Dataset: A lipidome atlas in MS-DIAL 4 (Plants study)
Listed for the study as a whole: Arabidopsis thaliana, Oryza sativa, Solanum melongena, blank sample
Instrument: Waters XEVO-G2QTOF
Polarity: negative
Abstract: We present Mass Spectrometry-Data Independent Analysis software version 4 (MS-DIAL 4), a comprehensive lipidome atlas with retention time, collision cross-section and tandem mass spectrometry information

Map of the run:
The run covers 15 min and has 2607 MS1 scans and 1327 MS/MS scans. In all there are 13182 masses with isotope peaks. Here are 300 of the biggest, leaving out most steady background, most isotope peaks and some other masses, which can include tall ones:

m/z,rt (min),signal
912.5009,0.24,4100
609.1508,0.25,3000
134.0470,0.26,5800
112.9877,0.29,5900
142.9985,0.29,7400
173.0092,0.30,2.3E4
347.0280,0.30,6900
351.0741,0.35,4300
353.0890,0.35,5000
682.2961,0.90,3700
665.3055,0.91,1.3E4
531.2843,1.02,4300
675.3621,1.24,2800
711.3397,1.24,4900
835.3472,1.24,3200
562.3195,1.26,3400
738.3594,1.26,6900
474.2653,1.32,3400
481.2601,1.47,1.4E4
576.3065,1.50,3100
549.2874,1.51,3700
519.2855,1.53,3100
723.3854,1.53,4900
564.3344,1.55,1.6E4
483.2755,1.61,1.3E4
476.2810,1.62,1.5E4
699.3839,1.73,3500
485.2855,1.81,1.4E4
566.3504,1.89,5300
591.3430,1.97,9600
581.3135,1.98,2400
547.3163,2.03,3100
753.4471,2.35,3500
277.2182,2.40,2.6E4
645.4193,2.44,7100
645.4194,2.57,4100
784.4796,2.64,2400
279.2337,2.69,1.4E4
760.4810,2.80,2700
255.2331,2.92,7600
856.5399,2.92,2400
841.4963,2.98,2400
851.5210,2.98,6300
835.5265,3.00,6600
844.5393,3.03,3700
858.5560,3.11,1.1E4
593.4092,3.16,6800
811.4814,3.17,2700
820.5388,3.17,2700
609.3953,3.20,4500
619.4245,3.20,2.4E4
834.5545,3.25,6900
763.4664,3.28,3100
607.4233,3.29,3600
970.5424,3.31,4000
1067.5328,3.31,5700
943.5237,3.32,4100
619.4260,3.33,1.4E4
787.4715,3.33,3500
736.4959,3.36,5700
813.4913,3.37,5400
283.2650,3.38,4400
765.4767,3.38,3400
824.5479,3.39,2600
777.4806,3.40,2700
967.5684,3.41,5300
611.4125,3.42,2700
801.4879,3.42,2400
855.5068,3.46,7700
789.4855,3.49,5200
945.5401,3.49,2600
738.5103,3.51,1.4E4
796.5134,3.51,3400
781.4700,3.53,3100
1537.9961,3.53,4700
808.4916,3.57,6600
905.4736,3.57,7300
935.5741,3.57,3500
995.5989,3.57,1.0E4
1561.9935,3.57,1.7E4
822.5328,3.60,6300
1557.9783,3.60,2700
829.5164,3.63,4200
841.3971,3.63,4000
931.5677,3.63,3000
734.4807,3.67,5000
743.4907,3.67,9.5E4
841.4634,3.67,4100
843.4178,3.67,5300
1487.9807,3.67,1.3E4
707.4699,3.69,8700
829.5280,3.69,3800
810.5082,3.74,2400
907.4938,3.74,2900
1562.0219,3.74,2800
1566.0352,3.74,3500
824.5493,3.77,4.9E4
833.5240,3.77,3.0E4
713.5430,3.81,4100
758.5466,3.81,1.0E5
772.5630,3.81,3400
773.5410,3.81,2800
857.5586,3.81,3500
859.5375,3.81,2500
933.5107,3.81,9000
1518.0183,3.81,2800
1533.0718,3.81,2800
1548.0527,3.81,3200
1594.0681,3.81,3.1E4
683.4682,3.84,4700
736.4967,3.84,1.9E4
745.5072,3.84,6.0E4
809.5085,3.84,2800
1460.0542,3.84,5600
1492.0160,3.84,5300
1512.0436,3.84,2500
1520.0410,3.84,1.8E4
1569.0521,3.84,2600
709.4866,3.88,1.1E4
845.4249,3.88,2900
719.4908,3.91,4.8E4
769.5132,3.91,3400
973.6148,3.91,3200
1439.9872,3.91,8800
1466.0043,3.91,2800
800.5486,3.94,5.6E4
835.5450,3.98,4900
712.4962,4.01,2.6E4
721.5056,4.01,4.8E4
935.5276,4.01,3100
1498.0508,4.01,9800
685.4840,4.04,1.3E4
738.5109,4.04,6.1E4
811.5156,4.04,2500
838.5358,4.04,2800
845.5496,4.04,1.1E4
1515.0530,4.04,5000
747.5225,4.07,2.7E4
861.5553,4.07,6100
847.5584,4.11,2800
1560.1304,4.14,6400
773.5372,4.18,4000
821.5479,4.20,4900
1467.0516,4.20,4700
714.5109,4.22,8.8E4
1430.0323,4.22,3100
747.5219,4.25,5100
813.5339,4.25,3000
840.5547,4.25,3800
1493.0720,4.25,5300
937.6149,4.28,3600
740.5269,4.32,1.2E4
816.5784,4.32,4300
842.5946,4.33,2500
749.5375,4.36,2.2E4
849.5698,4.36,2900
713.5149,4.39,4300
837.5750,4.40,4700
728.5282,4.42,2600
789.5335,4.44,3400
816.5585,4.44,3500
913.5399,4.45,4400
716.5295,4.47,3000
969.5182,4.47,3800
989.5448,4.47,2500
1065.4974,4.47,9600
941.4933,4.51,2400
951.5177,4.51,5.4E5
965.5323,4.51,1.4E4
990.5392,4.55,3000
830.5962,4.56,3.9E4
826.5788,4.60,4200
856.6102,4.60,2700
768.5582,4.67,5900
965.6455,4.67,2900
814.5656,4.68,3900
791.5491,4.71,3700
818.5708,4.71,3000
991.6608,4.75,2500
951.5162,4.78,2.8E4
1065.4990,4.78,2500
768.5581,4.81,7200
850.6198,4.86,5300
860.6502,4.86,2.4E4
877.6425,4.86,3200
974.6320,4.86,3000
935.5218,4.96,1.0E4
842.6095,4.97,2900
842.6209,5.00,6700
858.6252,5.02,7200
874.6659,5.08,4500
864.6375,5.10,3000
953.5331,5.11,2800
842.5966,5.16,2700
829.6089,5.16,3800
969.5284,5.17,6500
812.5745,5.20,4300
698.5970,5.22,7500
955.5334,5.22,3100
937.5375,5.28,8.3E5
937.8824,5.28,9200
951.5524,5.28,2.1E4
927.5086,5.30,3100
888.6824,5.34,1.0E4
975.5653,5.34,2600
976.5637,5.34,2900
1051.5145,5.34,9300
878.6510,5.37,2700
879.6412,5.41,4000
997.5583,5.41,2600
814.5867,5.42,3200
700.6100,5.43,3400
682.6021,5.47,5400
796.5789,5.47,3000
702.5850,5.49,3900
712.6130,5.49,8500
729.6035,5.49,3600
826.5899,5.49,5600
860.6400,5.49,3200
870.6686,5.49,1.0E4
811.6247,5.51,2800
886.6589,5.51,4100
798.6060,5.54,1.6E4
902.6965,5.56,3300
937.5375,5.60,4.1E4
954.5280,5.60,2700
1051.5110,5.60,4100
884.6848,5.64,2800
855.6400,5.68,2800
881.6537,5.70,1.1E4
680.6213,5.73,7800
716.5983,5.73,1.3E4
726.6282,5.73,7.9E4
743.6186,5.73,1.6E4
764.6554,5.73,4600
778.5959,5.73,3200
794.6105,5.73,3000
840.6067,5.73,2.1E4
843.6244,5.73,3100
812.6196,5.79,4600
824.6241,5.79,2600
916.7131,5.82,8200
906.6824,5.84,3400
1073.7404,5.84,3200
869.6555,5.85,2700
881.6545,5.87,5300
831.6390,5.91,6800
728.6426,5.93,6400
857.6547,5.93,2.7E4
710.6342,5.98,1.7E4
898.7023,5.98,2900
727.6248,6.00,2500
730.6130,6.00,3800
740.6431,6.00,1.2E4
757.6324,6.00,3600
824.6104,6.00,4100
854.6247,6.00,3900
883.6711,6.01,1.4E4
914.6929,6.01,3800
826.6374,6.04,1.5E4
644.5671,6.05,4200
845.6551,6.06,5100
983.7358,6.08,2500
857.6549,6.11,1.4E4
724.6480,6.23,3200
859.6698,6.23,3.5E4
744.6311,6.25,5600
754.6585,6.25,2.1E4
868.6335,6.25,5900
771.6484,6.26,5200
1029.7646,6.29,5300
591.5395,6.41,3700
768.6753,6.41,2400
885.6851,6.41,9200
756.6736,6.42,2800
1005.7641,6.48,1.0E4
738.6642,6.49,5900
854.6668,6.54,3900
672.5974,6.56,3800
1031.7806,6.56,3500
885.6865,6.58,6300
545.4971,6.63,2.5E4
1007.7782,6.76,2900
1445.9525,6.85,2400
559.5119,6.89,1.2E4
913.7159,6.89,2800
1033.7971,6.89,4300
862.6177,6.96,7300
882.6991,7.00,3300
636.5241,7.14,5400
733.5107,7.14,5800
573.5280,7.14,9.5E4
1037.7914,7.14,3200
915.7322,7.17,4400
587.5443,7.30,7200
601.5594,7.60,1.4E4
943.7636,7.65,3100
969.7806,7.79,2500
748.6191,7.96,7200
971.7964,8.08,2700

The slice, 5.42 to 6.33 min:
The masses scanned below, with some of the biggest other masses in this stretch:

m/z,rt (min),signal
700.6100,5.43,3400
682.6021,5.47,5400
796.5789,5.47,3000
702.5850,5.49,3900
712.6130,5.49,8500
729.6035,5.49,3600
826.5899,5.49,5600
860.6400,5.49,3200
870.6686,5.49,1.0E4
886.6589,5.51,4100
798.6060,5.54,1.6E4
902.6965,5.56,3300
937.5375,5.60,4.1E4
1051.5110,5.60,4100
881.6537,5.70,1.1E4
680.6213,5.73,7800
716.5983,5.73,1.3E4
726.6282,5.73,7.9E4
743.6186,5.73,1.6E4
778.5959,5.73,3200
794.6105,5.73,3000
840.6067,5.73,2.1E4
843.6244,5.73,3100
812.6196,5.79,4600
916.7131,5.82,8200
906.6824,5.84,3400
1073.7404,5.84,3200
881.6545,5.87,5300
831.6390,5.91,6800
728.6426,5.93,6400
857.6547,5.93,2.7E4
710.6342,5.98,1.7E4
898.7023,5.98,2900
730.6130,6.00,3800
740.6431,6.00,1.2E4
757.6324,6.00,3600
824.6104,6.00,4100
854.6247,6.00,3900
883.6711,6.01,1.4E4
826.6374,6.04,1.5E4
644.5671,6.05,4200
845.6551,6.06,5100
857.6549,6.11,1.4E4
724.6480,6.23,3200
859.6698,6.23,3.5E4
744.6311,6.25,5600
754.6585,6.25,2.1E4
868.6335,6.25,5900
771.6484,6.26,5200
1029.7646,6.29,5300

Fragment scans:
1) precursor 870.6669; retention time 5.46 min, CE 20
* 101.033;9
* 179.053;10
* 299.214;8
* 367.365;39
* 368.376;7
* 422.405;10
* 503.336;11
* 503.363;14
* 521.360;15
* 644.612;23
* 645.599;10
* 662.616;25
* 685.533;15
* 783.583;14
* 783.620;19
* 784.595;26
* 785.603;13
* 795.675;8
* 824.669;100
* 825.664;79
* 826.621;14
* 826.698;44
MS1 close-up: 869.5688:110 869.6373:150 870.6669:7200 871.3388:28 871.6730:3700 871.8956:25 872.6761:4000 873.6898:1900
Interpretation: Composition C49H92NO11-; not identified further. A better scan would help confirm this.

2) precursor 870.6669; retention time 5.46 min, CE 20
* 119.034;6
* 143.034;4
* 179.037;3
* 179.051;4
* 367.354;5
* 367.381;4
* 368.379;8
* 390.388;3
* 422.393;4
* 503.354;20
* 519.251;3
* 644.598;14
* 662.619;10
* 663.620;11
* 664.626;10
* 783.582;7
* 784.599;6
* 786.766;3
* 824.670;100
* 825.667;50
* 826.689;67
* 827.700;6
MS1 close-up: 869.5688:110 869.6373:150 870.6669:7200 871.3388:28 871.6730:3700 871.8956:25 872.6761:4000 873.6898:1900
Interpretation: Composition C49H92NO11-; not identified further. A better scan would help confirm this.

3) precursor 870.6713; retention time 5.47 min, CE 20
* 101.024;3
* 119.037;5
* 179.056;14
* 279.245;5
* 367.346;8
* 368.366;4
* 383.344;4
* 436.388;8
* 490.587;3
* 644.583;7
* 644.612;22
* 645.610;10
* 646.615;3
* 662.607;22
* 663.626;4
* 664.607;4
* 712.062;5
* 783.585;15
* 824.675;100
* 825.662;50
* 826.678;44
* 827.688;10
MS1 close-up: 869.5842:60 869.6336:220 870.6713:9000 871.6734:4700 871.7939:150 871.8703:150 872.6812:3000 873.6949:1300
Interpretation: Ion formula probably C49H92NO11-.

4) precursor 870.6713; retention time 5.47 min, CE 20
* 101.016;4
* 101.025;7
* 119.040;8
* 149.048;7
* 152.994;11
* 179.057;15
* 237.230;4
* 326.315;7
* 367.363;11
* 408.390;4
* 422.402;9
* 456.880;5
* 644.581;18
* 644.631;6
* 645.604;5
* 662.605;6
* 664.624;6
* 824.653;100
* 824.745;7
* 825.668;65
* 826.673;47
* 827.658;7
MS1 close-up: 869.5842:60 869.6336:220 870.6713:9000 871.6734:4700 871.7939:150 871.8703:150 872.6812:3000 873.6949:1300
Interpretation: Composition C49H92NO11-; not identified further.

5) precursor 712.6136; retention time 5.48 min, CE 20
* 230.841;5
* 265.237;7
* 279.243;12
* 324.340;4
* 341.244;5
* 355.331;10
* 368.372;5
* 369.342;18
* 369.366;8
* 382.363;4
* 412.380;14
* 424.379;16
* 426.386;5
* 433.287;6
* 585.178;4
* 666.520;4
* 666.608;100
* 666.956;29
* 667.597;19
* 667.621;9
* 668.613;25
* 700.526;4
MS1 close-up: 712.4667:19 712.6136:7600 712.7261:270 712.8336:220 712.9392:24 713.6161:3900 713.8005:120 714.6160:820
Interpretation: Composition C42H82NO7-; not identified further.
Peak formulas, by exact mass:
- 369.342 C26H43N-•
- 412.380 C25H50NO3-
- 424.379 C26H50NO3-
- 666.608 C41H80NO5- loss of CH2O2

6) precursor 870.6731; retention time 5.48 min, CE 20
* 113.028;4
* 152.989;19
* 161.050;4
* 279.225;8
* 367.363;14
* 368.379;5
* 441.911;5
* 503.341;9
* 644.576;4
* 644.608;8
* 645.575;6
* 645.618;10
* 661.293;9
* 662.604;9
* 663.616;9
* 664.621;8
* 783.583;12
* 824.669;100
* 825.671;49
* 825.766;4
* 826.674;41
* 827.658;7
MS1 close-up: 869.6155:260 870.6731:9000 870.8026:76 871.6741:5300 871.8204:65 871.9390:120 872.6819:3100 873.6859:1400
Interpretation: Ion formula probably C49H92NO11-.

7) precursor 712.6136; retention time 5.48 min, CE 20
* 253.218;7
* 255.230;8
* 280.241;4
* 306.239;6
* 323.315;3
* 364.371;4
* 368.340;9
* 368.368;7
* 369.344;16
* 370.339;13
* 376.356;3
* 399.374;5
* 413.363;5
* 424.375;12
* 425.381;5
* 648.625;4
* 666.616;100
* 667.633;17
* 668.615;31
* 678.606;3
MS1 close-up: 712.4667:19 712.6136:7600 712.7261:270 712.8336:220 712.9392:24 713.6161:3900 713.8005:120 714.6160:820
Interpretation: Composition C42H82NO7-; not identified further. A better scan would help confirm this.

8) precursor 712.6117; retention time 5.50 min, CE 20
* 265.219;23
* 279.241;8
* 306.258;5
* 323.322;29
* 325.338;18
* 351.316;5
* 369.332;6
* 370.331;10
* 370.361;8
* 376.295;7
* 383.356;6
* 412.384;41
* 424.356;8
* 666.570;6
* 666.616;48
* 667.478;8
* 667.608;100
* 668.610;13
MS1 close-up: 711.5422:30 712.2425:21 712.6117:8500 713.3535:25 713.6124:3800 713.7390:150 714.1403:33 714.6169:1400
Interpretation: Ion formula probably C42H82NO7-. A better scan would help confirm this.

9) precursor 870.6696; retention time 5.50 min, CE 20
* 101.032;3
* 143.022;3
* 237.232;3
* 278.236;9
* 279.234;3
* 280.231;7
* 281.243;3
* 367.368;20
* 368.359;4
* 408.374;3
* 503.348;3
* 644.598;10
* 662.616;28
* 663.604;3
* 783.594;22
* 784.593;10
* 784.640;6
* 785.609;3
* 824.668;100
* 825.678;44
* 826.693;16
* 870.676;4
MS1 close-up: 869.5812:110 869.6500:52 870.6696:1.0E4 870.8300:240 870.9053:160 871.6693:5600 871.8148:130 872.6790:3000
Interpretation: Ion formula probably C49H92NO11-. A better scan would help confirm this.

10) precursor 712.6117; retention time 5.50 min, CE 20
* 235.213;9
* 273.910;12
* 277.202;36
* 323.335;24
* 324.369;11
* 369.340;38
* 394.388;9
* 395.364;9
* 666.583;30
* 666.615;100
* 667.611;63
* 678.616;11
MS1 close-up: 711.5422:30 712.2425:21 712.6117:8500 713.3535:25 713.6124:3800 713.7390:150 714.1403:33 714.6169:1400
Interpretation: Ion formula probably C42H82NO7-. Likely class: Sphingolipids.
Peak formulas, by exact mass:
- 277.202 C14H29O5-
- 369.340 C26H43N-•

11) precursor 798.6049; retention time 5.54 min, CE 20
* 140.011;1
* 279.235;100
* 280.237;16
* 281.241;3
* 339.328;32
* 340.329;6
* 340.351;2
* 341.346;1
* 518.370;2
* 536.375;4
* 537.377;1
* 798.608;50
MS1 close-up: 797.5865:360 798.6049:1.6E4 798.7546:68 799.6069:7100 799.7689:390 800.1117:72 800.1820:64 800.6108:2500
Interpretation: Level 3: PE 18:2_22:0 | C45H86NO8P | [M-H]-.
Peak formulas, by exact mass:
- 339.328 C22H43O2-
- 536.375 C27H55NO7P-
- 798.608 precursor

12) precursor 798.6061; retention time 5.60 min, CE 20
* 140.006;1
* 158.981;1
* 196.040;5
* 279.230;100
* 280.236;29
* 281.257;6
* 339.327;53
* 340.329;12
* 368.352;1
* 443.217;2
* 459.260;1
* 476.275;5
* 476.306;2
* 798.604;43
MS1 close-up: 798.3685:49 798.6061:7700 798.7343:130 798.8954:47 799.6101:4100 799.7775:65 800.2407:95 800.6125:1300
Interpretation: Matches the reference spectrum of PE 40:2: C45H86NO8P, ion [M-H]-. Belongs to phosphatidylethanolamine.
Peak formulas, by exact mass:
- 339.327 C22H43O2-
- 798.604 precursor

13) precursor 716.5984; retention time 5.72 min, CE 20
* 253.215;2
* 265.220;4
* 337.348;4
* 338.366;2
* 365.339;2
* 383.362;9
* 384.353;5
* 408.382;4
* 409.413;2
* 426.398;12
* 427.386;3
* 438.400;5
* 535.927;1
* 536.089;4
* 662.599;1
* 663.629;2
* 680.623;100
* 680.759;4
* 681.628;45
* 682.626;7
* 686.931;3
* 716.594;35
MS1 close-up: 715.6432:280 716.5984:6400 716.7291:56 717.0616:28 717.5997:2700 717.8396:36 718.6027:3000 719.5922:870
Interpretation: Ion C42H83ClNO5-, likely [M+Cl]- of C42H83NO5; structure open. Likely class: Sphingolipids.
Peak formulas, by exact mass:
- 337.348 C23H45O-
- 426.398 C26H52NO3-
- 680.623 C42H82NO5- loss of HCl
- 716.594 precursor

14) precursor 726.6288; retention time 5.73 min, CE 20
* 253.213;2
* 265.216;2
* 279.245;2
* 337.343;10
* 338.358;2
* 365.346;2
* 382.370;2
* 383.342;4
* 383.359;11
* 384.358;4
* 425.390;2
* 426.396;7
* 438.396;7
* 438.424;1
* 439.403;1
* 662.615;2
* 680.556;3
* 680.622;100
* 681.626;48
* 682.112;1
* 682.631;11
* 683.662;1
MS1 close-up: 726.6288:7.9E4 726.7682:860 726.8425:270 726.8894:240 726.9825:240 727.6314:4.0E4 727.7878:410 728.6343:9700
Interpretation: Elutes with scan 13, and together they fit one molecule, C42H83NO5, as [M+Cl]- there and [M+HCOO]- here. That would make the ion C43H84NO7-.
Peak formulas, by exact mass:
- 426.396 C26H52NO3-
- 438.396 C27H52NO3-
- 680.622 C42H82NO5- loss of CH2O2

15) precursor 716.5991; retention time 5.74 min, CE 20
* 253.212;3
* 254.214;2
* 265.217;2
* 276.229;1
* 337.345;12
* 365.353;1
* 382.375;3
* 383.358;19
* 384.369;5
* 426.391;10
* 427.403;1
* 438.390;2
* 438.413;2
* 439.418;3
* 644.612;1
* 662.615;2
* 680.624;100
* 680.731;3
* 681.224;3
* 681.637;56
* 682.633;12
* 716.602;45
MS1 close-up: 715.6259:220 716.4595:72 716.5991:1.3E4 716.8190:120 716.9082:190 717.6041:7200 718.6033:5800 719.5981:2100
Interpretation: [M+Cl]- of Cer 42:1;O4, C42H83NO5. This ion alone may not settle the call.
Peak formulas, by exact mass:
- 383.358 C27H45N-•
- 680.624 C42H82NO5- loss of HCl
- 716.602 precursor

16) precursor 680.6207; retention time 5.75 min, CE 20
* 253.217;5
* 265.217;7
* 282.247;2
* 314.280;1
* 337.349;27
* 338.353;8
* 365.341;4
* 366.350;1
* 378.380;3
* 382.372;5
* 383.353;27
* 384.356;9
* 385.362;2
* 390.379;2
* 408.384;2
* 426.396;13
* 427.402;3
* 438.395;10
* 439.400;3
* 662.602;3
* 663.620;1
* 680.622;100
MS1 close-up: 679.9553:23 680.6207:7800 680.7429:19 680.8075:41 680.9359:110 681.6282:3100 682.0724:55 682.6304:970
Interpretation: Comes out with scan 15, and together they fit one molecule, C42H83NO5, as [M+Cl]- there and [M-H]- here. That would make the ion C42H82NO5-.
Peak formulas, by exact mass:
- 253.217 C16H29O2-
- 265.217 C17H29O2-
- 337.349 C23H45O-
- 365.341 C24H45O2-
- 383.353 C24H47O3-
- 408.384 C26H50NO2-
- 426.396 C26H52NO3-
- 438.395 C27H52NO3-
- 680.622 precursor

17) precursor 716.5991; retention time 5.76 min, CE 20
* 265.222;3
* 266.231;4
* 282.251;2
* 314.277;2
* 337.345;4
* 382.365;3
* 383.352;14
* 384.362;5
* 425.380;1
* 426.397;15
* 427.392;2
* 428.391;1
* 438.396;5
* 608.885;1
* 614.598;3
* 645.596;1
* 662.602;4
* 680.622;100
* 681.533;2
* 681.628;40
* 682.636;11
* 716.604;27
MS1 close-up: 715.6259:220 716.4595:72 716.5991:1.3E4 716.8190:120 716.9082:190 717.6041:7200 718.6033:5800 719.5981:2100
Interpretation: Ion C42H83ClNO5-, likely [M+Cl]- of C42H83NO5; structure open. Likely class: Sphingolipids.
Peak formulas, by exact mass:
- 383.352 C24H47O3-
- 426.397 C26H52NO3-
- 438.396 C27H52NO3-
- 680.622 C42H82NO5- loss of HCl
- 716.604 precursor

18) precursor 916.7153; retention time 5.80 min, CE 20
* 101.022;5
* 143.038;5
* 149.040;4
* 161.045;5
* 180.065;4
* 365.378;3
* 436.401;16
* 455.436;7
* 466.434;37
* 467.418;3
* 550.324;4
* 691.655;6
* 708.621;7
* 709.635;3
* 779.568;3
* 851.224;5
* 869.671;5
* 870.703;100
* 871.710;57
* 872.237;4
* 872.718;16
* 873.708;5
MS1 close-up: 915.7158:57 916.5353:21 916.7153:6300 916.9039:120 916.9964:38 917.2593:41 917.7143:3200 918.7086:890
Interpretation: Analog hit: HexCer 46:1;O4 | [M+HCOO]- | delta -28.0313 | -C2H4. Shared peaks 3, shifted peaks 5. Formula C50H97NO10, [M+HCOO]-. The formula is firmer than the structure.
Peak formulas, by exact mass:
- 161.045 C6H9O5-
- 870.703 C50H96NO10- loss of CH2O2

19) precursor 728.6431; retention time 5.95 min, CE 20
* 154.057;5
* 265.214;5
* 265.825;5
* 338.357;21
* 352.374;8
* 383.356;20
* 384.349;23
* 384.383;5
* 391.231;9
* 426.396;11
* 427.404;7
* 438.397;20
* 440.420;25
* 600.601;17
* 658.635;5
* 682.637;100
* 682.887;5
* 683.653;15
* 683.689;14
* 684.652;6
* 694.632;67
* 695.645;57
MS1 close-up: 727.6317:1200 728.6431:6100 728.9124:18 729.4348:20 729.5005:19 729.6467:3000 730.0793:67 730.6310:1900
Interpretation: Composition C43H86NO7-; not identified further. Likely class: Sphingolipids.
Peak formulas, by exact mass:
- 383.356 C27H45N-•
- 384.349 C23H46NO3-
- 384.383 C24H50NO2-
- 426.396 C26H52NO3-
- 438.397 C27H52NO3-
- 658.635 C40H84NO5- loss of C3H2O2
- 682.637 C42H84NO5- loss of CH2O2
- 684.652 C42H86NO5- loss of CO2

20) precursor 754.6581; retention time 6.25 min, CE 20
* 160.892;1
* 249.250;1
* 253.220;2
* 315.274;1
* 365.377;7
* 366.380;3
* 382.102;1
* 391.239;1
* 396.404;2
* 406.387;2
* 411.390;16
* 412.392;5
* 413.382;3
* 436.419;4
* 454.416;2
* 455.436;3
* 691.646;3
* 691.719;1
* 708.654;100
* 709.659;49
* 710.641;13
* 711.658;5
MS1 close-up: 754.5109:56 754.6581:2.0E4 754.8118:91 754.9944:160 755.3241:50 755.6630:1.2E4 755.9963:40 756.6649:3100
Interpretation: Composition C45H88NO7-; not identified further. Likely class: Sphingolipids.
Peak formulas, by exact mass:
- 365.377 C25H49O-
- 411.390 C29H49N-•
- 708.654 C44H86NO5- loss of CH2O2

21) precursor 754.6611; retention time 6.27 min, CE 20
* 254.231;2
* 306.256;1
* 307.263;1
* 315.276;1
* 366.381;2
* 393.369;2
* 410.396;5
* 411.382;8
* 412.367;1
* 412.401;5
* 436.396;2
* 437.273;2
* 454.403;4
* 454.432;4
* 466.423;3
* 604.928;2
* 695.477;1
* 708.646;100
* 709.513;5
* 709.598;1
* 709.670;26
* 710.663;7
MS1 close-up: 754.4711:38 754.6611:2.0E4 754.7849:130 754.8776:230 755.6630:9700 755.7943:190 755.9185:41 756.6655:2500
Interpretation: Composition C45H88NO7-; not identified further. A better scan would help confirm this.

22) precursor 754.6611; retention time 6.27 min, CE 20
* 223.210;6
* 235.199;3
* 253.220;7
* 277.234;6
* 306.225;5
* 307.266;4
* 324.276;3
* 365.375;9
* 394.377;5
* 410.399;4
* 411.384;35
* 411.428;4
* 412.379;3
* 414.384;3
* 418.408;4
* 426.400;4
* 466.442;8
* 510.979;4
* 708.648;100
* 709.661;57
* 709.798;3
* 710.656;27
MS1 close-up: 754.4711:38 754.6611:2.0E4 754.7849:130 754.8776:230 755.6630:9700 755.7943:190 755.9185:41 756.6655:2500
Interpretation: Composition C45H88NO7-; not identified further. Likely class: Sphingolipids. A better scan would help confirm this.
Peak formulas, by exact mass:
- 411.384 C26H51O3-
- 708.648 C44H86NO5- loss of CH2O2

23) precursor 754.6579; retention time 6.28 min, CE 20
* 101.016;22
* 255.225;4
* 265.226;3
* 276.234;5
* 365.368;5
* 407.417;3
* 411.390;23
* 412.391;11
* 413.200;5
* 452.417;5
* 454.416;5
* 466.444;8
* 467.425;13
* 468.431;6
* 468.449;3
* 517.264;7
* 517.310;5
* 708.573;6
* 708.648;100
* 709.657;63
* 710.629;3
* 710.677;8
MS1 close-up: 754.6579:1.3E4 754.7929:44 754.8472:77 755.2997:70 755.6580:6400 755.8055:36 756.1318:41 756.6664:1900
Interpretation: Composition C45H88NO7-; not identified further. Likely class: Sphingolipids. A better scan would help confirm this.
Peak formulas, by exact mass:
- 276.234 C18H30NO-
- 708.648 C44H86NO5- loss of CH2O2

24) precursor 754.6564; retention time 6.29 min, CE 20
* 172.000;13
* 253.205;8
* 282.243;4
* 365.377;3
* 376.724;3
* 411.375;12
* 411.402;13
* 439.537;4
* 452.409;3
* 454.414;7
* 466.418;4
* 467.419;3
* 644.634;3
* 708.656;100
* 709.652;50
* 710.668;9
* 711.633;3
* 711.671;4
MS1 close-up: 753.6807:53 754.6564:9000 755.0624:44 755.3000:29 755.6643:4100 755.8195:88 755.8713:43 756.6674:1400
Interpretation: Composition C45H88NO7-; not identified further. Likely class: Sphingolipids. A better scan would help confirm this.
Peak formulas, by exact mass:
- 282.243 C17H32NO2-
- 411.402 C30H51-
- 708.656 C44H86NO5- loss of CH2O2
- 710.668 C44H88NO5- loss of CO2

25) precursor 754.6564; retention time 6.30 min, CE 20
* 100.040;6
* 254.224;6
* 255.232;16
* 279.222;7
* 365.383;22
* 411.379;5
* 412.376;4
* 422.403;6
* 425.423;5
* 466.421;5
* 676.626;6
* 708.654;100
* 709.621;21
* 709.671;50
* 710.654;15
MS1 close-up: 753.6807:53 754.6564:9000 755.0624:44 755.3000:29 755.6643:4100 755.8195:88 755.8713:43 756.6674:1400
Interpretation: Composition C45H88NO7-; not identified further. A better scan would help confirm this.
Peak formulas, by exact mass:
- 100.040 C4H6NO2-
- 676.626 C43H82NO4- loss of C2H6O3
- 708.654 C44H86NO5- loss of CH2O2

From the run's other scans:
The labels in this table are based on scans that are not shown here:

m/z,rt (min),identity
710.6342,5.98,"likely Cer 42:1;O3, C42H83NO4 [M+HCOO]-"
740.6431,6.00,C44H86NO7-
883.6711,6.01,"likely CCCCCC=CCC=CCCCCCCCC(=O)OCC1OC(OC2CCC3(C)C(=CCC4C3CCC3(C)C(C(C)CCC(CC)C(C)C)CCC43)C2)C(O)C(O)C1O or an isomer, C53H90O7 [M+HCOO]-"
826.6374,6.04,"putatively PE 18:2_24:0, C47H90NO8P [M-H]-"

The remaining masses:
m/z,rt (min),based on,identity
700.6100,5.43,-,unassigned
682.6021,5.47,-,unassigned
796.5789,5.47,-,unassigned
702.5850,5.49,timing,probably [M+Cl]- of the molecule that gives 712.6130 (C41H81NO5)
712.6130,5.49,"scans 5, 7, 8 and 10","C42H82NO7-, which with 702.5850 and 729.6035 fits [M+HCOO]- of C41H81NO5"
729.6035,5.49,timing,probably [M+NO3]- of the molecule that gives 712.6130 (C41H81NO5)
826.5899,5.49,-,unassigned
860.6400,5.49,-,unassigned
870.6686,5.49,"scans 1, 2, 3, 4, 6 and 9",probably C49H92NO11-
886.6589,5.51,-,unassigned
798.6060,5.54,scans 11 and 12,"PE 18:2_22:0, C45H86NO8P [M-H]-"
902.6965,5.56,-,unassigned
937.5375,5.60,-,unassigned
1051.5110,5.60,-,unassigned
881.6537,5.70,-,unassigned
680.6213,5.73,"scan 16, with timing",probably [M-H]- of the molecule that gives 716.5983 (likely Cer 42:1;O4)
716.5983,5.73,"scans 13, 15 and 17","likely Cer 42:1;O4, C42H83NO5 [M+Cl]-"
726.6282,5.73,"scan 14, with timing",probably [M+HCOO]- of the molecule that gives 716.5983 (likely Cer 42:1;O4)
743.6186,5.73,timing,probably [M+NO3]- of the molecule that gives 716.5983 (likely Cer 42:1;O4)
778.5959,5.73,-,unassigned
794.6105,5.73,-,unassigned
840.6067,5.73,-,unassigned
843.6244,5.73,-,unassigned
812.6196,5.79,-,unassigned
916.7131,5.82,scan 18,probably C50H97NO10 [M+HCOO]-
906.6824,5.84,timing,probably [M+Cl]- of the molecule that gives 916.7131 (C50H97NO10)
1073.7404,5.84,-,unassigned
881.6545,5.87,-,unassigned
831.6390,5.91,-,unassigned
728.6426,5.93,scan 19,C43H86NO7-
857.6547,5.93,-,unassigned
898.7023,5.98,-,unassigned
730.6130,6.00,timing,probably [M+Cl]- of the molecule that gives 740.6431 (C43H85NO5)
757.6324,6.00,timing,probably [M+NO3]- of the molecule that gives 740.6431 (C43H85NO5)
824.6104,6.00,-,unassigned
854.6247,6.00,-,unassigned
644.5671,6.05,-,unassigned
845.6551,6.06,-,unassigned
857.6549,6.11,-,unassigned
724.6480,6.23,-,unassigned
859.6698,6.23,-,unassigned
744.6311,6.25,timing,probably [M+Cl]- of the molecule that gives 754.6585 (C44H87NO5)
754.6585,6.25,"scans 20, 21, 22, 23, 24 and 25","C45H88NO7-, which with 744.6311 and 771.6484 fits [M+HCOO]- of C44H87NO5"
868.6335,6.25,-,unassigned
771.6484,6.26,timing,probably [M+NO3]- of the molecule that gives 754.6585 (C44H87NO5)
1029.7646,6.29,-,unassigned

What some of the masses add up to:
- At 5.49 min, 3 masses probably come from one molecule, C41H81NO5: 712.6130 [M+HCOO]-, 702.5850 [M+Cl]- and 729.6035 [M+NO3]-.
- At 5.73 min, 4 masses probably come from one molecule, likely Cer 42:1;O4 (C42H83NO5): 716.5983 [M+Cl]-, 680.6213 [M-H]-, 726.6282 [M+HCOO]- and 743.6186 [M+NO3]-.
- At 5.82 min, 2 masses probably come from one molecule, C50H97NO10: 916.7131 [M+HCOO]- and 906.6824 [M+Cl]-.
- At 6.00 min, 3 masses probably come from one molecule, C43H85NO5: 740.6431 [M+HCOO]-, 730.6130 [M+Cl]- and 757.6324 [M+NO3]-.
- At 6.25 min, 3 masses probably come from one molecule, C44H87NO5: 754.6585 [M+HCOO]-, 744.6311 [M+Cl]- and 771.6484 [M+NO3]-.